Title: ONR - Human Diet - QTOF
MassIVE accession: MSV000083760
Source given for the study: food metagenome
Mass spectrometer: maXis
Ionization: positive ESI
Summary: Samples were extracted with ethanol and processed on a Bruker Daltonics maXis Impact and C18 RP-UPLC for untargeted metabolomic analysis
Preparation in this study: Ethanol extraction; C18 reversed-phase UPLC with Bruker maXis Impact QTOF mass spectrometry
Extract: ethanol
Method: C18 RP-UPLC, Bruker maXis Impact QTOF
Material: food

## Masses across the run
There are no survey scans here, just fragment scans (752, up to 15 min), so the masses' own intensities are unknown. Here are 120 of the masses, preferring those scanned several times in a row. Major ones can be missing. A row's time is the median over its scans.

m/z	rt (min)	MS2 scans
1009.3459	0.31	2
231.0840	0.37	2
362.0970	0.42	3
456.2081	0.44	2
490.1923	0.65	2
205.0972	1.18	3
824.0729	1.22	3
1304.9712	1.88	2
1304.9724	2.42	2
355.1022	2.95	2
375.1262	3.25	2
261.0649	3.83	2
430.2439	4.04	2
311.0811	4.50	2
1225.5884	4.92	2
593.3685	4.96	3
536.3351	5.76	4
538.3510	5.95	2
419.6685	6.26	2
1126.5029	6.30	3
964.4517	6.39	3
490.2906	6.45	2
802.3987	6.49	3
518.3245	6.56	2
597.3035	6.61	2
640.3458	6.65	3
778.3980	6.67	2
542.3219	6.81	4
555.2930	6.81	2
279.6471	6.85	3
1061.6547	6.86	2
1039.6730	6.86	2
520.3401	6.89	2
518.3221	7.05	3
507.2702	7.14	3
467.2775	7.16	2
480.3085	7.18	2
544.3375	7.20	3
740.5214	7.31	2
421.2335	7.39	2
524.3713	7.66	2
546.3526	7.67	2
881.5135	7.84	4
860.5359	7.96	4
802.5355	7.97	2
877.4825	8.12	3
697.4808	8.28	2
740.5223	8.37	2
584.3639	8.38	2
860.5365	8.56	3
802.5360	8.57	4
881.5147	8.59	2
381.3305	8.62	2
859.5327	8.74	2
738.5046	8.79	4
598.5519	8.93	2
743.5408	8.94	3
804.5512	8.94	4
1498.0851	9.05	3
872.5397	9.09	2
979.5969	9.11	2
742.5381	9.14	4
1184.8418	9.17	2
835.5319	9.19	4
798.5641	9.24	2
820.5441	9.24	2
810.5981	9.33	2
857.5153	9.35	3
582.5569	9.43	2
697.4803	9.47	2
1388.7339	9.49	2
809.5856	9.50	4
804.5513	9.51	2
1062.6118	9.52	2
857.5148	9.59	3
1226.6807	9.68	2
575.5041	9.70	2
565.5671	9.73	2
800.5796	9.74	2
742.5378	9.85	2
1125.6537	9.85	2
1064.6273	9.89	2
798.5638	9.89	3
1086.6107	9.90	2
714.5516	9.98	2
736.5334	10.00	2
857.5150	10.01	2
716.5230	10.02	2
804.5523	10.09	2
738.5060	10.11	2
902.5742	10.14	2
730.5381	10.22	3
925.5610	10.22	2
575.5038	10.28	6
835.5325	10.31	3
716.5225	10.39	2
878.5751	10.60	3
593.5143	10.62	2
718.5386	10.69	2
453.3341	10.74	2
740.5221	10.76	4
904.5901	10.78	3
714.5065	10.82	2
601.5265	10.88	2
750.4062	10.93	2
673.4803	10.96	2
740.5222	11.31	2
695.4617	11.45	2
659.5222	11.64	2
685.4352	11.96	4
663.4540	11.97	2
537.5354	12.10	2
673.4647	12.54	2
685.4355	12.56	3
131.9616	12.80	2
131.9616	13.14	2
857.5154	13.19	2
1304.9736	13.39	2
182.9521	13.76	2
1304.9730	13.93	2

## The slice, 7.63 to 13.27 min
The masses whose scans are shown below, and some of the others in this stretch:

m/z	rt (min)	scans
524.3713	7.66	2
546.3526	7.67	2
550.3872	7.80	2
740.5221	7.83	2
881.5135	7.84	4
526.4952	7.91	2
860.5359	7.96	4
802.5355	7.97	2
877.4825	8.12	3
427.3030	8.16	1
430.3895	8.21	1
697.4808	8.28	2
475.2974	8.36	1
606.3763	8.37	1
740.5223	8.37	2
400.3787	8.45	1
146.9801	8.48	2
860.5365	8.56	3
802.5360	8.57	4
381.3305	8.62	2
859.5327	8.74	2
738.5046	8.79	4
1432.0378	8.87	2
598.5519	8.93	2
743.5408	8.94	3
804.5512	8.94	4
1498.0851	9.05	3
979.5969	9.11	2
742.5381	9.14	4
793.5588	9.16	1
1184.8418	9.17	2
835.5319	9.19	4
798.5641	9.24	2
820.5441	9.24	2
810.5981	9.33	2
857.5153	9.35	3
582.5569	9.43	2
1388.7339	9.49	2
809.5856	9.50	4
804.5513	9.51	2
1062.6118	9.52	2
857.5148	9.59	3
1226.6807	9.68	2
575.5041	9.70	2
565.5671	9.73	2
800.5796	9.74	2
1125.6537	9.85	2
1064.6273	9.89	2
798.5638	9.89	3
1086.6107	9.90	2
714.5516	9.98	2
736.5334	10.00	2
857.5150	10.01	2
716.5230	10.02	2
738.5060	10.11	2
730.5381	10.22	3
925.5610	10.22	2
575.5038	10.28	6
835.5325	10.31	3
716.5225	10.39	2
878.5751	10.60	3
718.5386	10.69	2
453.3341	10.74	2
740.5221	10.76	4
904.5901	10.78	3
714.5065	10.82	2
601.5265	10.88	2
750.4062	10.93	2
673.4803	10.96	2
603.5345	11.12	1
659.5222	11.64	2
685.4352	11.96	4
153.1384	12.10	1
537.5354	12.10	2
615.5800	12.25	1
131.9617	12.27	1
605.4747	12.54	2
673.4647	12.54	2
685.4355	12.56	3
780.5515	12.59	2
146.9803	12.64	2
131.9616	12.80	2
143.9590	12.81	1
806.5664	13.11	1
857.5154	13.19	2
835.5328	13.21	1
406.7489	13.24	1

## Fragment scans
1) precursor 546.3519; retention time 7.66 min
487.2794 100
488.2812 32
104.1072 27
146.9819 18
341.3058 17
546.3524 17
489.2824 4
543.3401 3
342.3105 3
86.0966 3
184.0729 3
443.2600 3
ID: [M+Na]+ of LPC 18:0, C26H54NO7P; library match, given at the level the spectrum supports.

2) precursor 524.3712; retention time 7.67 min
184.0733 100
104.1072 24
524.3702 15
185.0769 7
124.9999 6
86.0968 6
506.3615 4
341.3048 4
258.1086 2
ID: Comes out with scan 1, and the two masses fit one molecule, C26H54NO7P, as [M+Na]+ there and [M+H]+ here. [M+H]+ of LPC 18:0, C26H54NO7P (rule-based lipid annotation).

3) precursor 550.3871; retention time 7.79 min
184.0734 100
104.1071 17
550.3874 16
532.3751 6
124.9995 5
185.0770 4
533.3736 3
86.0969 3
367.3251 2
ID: [M+H]+ of LPC 20:1, C28H56NO7P (rule-based lipid annotation).

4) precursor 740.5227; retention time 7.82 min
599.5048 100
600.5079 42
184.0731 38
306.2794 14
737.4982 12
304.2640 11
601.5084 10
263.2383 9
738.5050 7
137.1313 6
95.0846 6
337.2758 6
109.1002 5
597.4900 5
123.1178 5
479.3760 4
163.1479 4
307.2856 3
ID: Composition C41H75NO8P+; not identified further. (p = 1.00) Likely class: Glycerophospholipids.

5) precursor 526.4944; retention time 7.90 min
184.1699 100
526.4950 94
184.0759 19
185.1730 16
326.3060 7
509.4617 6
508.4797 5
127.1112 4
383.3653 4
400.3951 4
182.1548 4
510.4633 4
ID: Best ion formula, uncertain: C31H64N3O3+. (p = 0.70).
Chance of each structure for C31H63N3O3 [M+H]+: CCCCCCCC(=O)NCCCNCCCCNC(=O)CCCCCCCCCCCCCCCO (in silico): 6% | CCCCCCCCCCCCCC(O)CC(=O)NCCCCNCCCNC(=O)CCCCCCC (in silico): 4% | not listed: 90%

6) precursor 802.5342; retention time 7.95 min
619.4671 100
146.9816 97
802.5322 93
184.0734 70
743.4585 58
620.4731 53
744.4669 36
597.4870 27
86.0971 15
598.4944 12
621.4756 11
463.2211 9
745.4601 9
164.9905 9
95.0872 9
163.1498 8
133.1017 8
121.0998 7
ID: Ion C44H78NNaO8P+, likely [M+Na]+ of C44H78NO8P; structure open. A better scan would help confirm this. (p = 0.86)

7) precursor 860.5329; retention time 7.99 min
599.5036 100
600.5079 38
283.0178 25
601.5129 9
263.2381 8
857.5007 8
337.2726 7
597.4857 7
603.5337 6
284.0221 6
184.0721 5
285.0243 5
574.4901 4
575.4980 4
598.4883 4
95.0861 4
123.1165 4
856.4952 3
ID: Tentatively the lipid PI 34:1 (C43H81O13P, [M+Na]+). What was isolated is the M+1 isotope of that ion. (p = 0.53)

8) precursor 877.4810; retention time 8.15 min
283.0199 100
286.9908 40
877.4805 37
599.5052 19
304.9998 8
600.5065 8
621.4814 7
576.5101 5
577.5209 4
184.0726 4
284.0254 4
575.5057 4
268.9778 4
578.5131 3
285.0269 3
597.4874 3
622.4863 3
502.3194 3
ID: Peaks explained: 599.5052 C39H67O4+, 577.5209 C37H69O4+, 283.0199 C6H13NaO9P+. Tentatively the lipid PI 36:6 (C45H75O13P, [M+Na]+). (p = 0.53)

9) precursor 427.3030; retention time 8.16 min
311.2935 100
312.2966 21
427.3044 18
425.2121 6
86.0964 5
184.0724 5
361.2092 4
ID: Composition C22H44NaO6+; not identified further. Another ion of the same compound would help confirm this.

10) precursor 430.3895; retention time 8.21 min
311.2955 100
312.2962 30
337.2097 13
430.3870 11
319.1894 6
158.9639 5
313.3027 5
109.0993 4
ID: Composition C25H52NO4+; not identified further. A better scan would help confirm this. (p = 0.96)

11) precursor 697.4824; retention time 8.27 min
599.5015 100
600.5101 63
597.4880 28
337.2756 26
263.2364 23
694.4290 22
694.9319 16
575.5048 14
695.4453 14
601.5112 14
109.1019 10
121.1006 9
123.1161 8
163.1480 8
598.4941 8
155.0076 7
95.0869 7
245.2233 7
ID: Fragments: 597.4880 C39H65O4+, 575.5048 C37H67O4+, 263.2364 C18H31O+, 123.1161 C9H15+, 121.1006 C9H13+, 109.1019 C8H13+. Best ion formula, uncertain: C39H70O8P+.

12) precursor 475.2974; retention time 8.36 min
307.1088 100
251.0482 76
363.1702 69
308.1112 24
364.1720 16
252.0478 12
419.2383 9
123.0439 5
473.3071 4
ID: Ion C28H44O4P+, likely [M+H]+ of C28H43O4P; structure open.

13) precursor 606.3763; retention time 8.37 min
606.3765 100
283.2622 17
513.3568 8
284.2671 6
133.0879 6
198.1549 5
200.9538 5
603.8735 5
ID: Best ion formula, uncertain: C30H57NO9P+. Another ion of the same compound would help confirm this.

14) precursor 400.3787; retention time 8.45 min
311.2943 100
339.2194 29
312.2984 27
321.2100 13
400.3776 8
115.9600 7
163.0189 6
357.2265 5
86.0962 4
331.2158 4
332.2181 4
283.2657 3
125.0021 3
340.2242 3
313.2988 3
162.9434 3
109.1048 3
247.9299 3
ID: Composition C24H50NO3+; not identified further. A better scan would help confirm this. (p = 0.96)

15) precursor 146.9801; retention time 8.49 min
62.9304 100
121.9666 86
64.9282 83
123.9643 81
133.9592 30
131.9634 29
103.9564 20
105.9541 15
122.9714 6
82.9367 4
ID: Likely inorganic or metal-containing ion. (p = 0.80)

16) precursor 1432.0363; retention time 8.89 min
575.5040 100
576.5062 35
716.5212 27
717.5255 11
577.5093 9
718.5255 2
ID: Composition C78H149N2O16P2+; not identified further. Another ion of the same compound would help confirm this. Some main peaks are unassigned, so the spectrum may be mixed.

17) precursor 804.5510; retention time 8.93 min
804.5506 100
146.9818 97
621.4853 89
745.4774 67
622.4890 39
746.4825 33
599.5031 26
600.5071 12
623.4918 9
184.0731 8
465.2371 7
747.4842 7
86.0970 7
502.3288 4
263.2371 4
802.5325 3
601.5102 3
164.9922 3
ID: Tentatively the lipid PC 36:4 (C44H80NO8P, [M+Na]+). (p = 0.60)

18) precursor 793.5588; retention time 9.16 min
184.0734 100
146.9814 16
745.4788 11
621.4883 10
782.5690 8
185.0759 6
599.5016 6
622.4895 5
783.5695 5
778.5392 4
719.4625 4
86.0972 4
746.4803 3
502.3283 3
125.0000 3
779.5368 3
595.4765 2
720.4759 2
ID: Tentatively the lipid PE 40:6 (C45H78NO8P, [M+H]+). What was isolated is the M+1 isotope of that ion. (p = 0.58)

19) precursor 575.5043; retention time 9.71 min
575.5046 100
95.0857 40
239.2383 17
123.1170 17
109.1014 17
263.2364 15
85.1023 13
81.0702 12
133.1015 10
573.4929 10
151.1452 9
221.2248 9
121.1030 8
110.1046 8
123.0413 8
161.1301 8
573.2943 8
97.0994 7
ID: Best ion formula, uncertain: C37H67O4+. A better scan would help confirm this.

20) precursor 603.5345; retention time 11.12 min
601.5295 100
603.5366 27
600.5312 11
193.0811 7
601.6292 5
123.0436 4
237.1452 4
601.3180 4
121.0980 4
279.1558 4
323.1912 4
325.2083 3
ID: Best ion formula, uncertain: C39H71O4+. Some main peaks are unassigned, so the spectrum may be mixed.

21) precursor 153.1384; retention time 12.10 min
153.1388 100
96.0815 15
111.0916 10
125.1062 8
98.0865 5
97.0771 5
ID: Best ion formula, uncertain: C9H17N2+. This spectrum alone may not be enough to confirm it. (p = 0.63)

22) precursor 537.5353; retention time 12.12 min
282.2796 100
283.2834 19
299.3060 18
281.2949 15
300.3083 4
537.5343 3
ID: [M+H]+ of C34H68N2O2; a weak lead is N-[2-(hexadecanoylamino)ethyl]hexadecanamide, CCCCCCCCCCCCCCCC(=O)NCCNC(=O)CCCCCCCCCCCCCCC or something close to it. (p = 0.68)

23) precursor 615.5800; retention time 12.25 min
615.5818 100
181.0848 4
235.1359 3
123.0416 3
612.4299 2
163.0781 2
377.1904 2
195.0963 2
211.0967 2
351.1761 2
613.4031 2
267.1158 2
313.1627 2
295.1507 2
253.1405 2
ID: Composition C38H76N2NaO2+; not identified further. Another ion of the same compound would help confirm this.

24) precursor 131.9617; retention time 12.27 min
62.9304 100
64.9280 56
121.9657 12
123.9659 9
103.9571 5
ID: Likely inorganic or metal-containing ion. (p = 0.80)

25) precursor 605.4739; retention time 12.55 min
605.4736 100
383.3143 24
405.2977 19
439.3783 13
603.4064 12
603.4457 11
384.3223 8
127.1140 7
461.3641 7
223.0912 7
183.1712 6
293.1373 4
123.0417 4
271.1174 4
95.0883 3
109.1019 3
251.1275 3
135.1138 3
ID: Best ion formula, uncertain: C35H66NaO6+. A better scan would help confirm this. (p = 0.73)

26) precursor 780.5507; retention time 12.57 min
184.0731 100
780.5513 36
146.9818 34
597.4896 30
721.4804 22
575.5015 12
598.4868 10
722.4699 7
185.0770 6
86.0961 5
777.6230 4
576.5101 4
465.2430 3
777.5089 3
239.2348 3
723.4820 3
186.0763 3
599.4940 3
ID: Best ion formula, uncertain: C42H80NNaO8P+. (p = 0.62) Likely class: Glycerophospholipids.

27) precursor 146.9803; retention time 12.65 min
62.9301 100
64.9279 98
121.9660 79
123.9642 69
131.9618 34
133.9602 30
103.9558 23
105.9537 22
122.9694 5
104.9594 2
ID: Likely inorganic or metal-containing ion. (p = 0.80)

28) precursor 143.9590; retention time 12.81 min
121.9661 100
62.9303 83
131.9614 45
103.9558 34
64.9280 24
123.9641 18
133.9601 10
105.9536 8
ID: Likely inorganic or metal-containing ion. (p = 0.80)

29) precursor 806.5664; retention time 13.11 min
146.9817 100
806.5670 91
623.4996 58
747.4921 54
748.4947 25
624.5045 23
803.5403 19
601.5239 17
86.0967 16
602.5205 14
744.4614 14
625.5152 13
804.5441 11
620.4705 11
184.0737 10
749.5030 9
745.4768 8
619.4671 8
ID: Best ion formula, uncertain: C46H81NO8P+.

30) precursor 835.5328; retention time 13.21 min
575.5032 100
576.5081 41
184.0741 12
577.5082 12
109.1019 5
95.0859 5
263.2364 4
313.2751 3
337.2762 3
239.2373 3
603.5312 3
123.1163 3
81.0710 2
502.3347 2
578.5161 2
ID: Assigned product ions: 575.5032 C37H67O4+, 109.1019 C8H13+. Tentatively the lipid PI 34:2 (C43H79O13P, [M+H]+). (p = 0.63)

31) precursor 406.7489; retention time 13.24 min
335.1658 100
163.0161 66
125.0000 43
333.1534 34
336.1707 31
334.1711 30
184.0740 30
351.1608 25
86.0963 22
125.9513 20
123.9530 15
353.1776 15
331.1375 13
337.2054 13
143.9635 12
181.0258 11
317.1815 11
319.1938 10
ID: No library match. No formula scored well. Low-mass fragments fit 86.0963 C5H12N+.

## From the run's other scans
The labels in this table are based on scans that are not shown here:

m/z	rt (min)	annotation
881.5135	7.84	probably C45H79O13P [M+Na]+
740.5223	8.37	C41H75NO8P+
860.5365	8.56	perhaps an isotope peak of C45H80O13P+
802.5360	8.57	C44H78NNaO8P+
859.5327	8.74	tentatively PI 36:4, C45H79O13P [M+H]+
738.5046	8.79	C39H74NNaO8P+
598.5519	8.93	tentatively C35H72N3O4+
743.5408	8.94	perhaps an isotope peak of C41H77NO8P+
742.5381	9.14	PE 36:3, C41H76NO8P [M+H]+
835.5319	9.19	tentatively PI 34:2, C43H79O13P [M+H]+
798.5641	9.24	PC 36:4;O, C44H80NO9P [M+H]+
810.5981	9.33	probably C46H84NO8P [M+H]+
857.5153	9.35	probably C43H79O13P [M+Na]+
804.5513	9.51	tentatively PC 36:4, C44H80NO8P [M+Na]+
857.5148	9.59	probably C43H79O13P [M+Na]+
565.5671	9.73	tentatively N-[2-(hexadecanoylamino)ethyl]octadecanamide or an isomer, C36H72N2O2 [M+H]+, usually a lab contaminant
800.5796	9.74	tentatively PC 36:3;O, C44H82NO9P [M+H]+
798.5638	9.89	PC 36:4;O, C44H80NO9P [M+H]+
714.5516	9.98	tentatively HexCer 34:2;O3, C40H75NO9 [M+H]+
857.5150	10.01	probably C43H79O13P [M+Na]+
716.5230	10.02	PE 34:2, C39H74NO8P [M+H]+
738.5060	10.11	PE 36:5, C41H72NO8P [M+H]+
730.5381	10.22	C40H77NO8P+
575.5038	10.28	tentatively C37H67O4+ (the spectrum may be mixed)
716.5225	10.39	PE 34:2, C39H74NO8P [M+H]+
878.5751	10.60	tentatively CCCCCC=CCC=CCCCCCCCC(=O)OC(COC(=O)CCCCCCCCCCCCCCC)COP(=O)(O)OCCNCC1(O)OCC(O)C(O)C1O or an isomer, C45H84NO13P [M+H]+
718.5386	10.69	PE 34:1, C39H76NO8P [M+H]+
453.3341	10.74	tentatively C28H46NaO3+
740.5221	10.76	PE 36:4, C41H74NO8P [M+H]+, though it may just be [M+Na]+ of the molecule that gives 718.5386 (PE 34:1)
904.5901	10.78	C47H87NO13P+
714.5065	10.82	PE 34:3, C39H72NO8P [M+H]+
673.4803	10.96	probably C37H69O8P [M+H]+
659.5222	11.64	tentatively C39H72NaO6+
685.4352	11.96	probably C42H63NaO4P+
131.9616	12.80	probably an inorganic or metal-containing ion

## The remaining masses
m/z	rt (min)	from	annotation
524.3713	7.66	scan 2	LPC 18:0, C26H54NO7P [M+H]+
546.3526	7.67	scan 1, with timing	probably [M+Na]+ of the molecule that gives 524.3713 (LPC 18:0)
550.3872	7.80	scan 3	LPC 20:1, C28H56NO7P [M+H]+
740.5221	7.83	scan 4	C41H75NO8P+
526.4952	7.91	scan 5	tentatively C31H64N3O3+
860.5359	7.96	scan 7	perhaps an isotope peak of C43H81NaO13P+
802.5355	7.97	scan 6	probably C44H78NO8P [M+Na]+
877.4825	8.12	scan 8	tentatively PI 36:6, C45H75O13P [M+Na]+
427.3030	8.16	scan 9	probably C22H44NaO6+
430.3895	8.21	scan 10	probably C25H52NO4+
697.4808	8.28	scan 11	tentatively C39H70O8P+
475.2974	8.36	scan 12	probably C28H43O4P [M+H]+
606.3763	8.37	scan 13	tentatively C30H57NO9P+
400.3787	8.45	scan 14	probably C24H50NO3+
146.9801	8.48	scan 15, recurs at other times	probably an inorganic or metal-containing ion (perhaps background, or a peak's tail)
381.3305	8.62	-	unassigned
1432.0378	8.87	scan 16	probably C78H149N2O16P2+ (the spectrum may be mixed)
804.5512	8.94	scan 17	tentatively PC 36:4, C44H80NO8P [M+Na]+
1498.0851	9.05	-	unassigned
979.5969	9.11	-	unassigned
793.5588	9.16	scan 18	perhaps an isotope peak of C45H79NO8P+
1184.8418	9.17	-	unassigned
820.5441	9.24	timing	probably [M+Na]+ of the molecule that gives 798.5641 (PC 36:4;O)
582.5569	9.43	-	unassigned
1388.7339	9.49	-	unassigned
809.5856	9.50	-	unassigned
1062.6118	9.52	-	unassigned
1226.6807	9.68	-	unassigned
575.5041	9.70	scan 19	tentatively C37H67O4+
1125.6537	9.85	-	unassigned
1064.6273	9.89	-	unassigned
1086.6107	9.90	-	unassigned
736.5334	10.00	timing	probably [M+Na]+ of the molecule that gives 714.5516 (tentatively HexCer 34:2;O3)
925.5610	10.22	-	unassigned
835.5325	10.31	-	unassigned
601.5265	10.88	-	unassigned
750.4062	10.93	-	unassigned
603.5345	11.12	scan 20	tentatively C39H71O4+ (the spectrum may be mixed)
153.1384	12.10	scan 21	tentatively C9H17N2+
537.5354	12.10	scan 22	tentatively N-[2-(hexadecanoylamino)ethyl]hexadecanamide or an isomer, C34H68N2O2 [M+H]+, usually a lab contaminant
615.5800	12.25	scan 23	probably C38H76N2NaO2+
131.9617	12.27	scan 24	probably an inorganic or metal-containing ion
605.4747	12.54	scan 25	tentatively C35H66NaO6+
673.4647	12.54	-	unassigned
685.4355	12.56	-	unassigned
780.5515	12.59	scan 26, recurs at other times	tentatively C42H80NNaO8P+ (perhaps background, or a peak's tail)
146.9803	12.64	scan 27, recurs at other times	probably an inorganic or metal-containing ion (perhaps background, or a peak's tail)
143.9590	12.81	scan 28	probably an inorganic or metal-containing ion
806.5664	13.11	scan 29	tentatively C46H81NO8P+
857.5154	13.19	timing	probably [M+Na]+ of the molecule that gives 835.5328 (tentatively PI 34:2)
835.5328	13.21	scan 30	tentatively PI 34:2, C43H79O13P [M+H]+
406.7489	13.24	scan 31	unassigned

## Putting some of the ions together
- At 7.66 min, 2 masses probably come from one molecule, LPC 18:0 (C26H54NO7P): 524.3713 [M+H]+ and 546.3526 [M+Na]+.
- At 9.24 min, 2 masses probably come from one molecule, PC 36:4;O (C44H80NO9P): 798.5641 [M+H]+ and 820.5441 [M+Na]+.
- At 9.98 min, 2 masses probably come from one molecule, tentatively HexCer 34:2;O3 (C40H75NO9): 714.5516 [M+H]+ and 736.5334 [M+Na]+.
- At 13.21 min, 2 masses probably come from one molecule, tentatively PI 34:2 (C43H79O13P): 835.5328 [M+H]+ and 857.5154 [M+Na]+.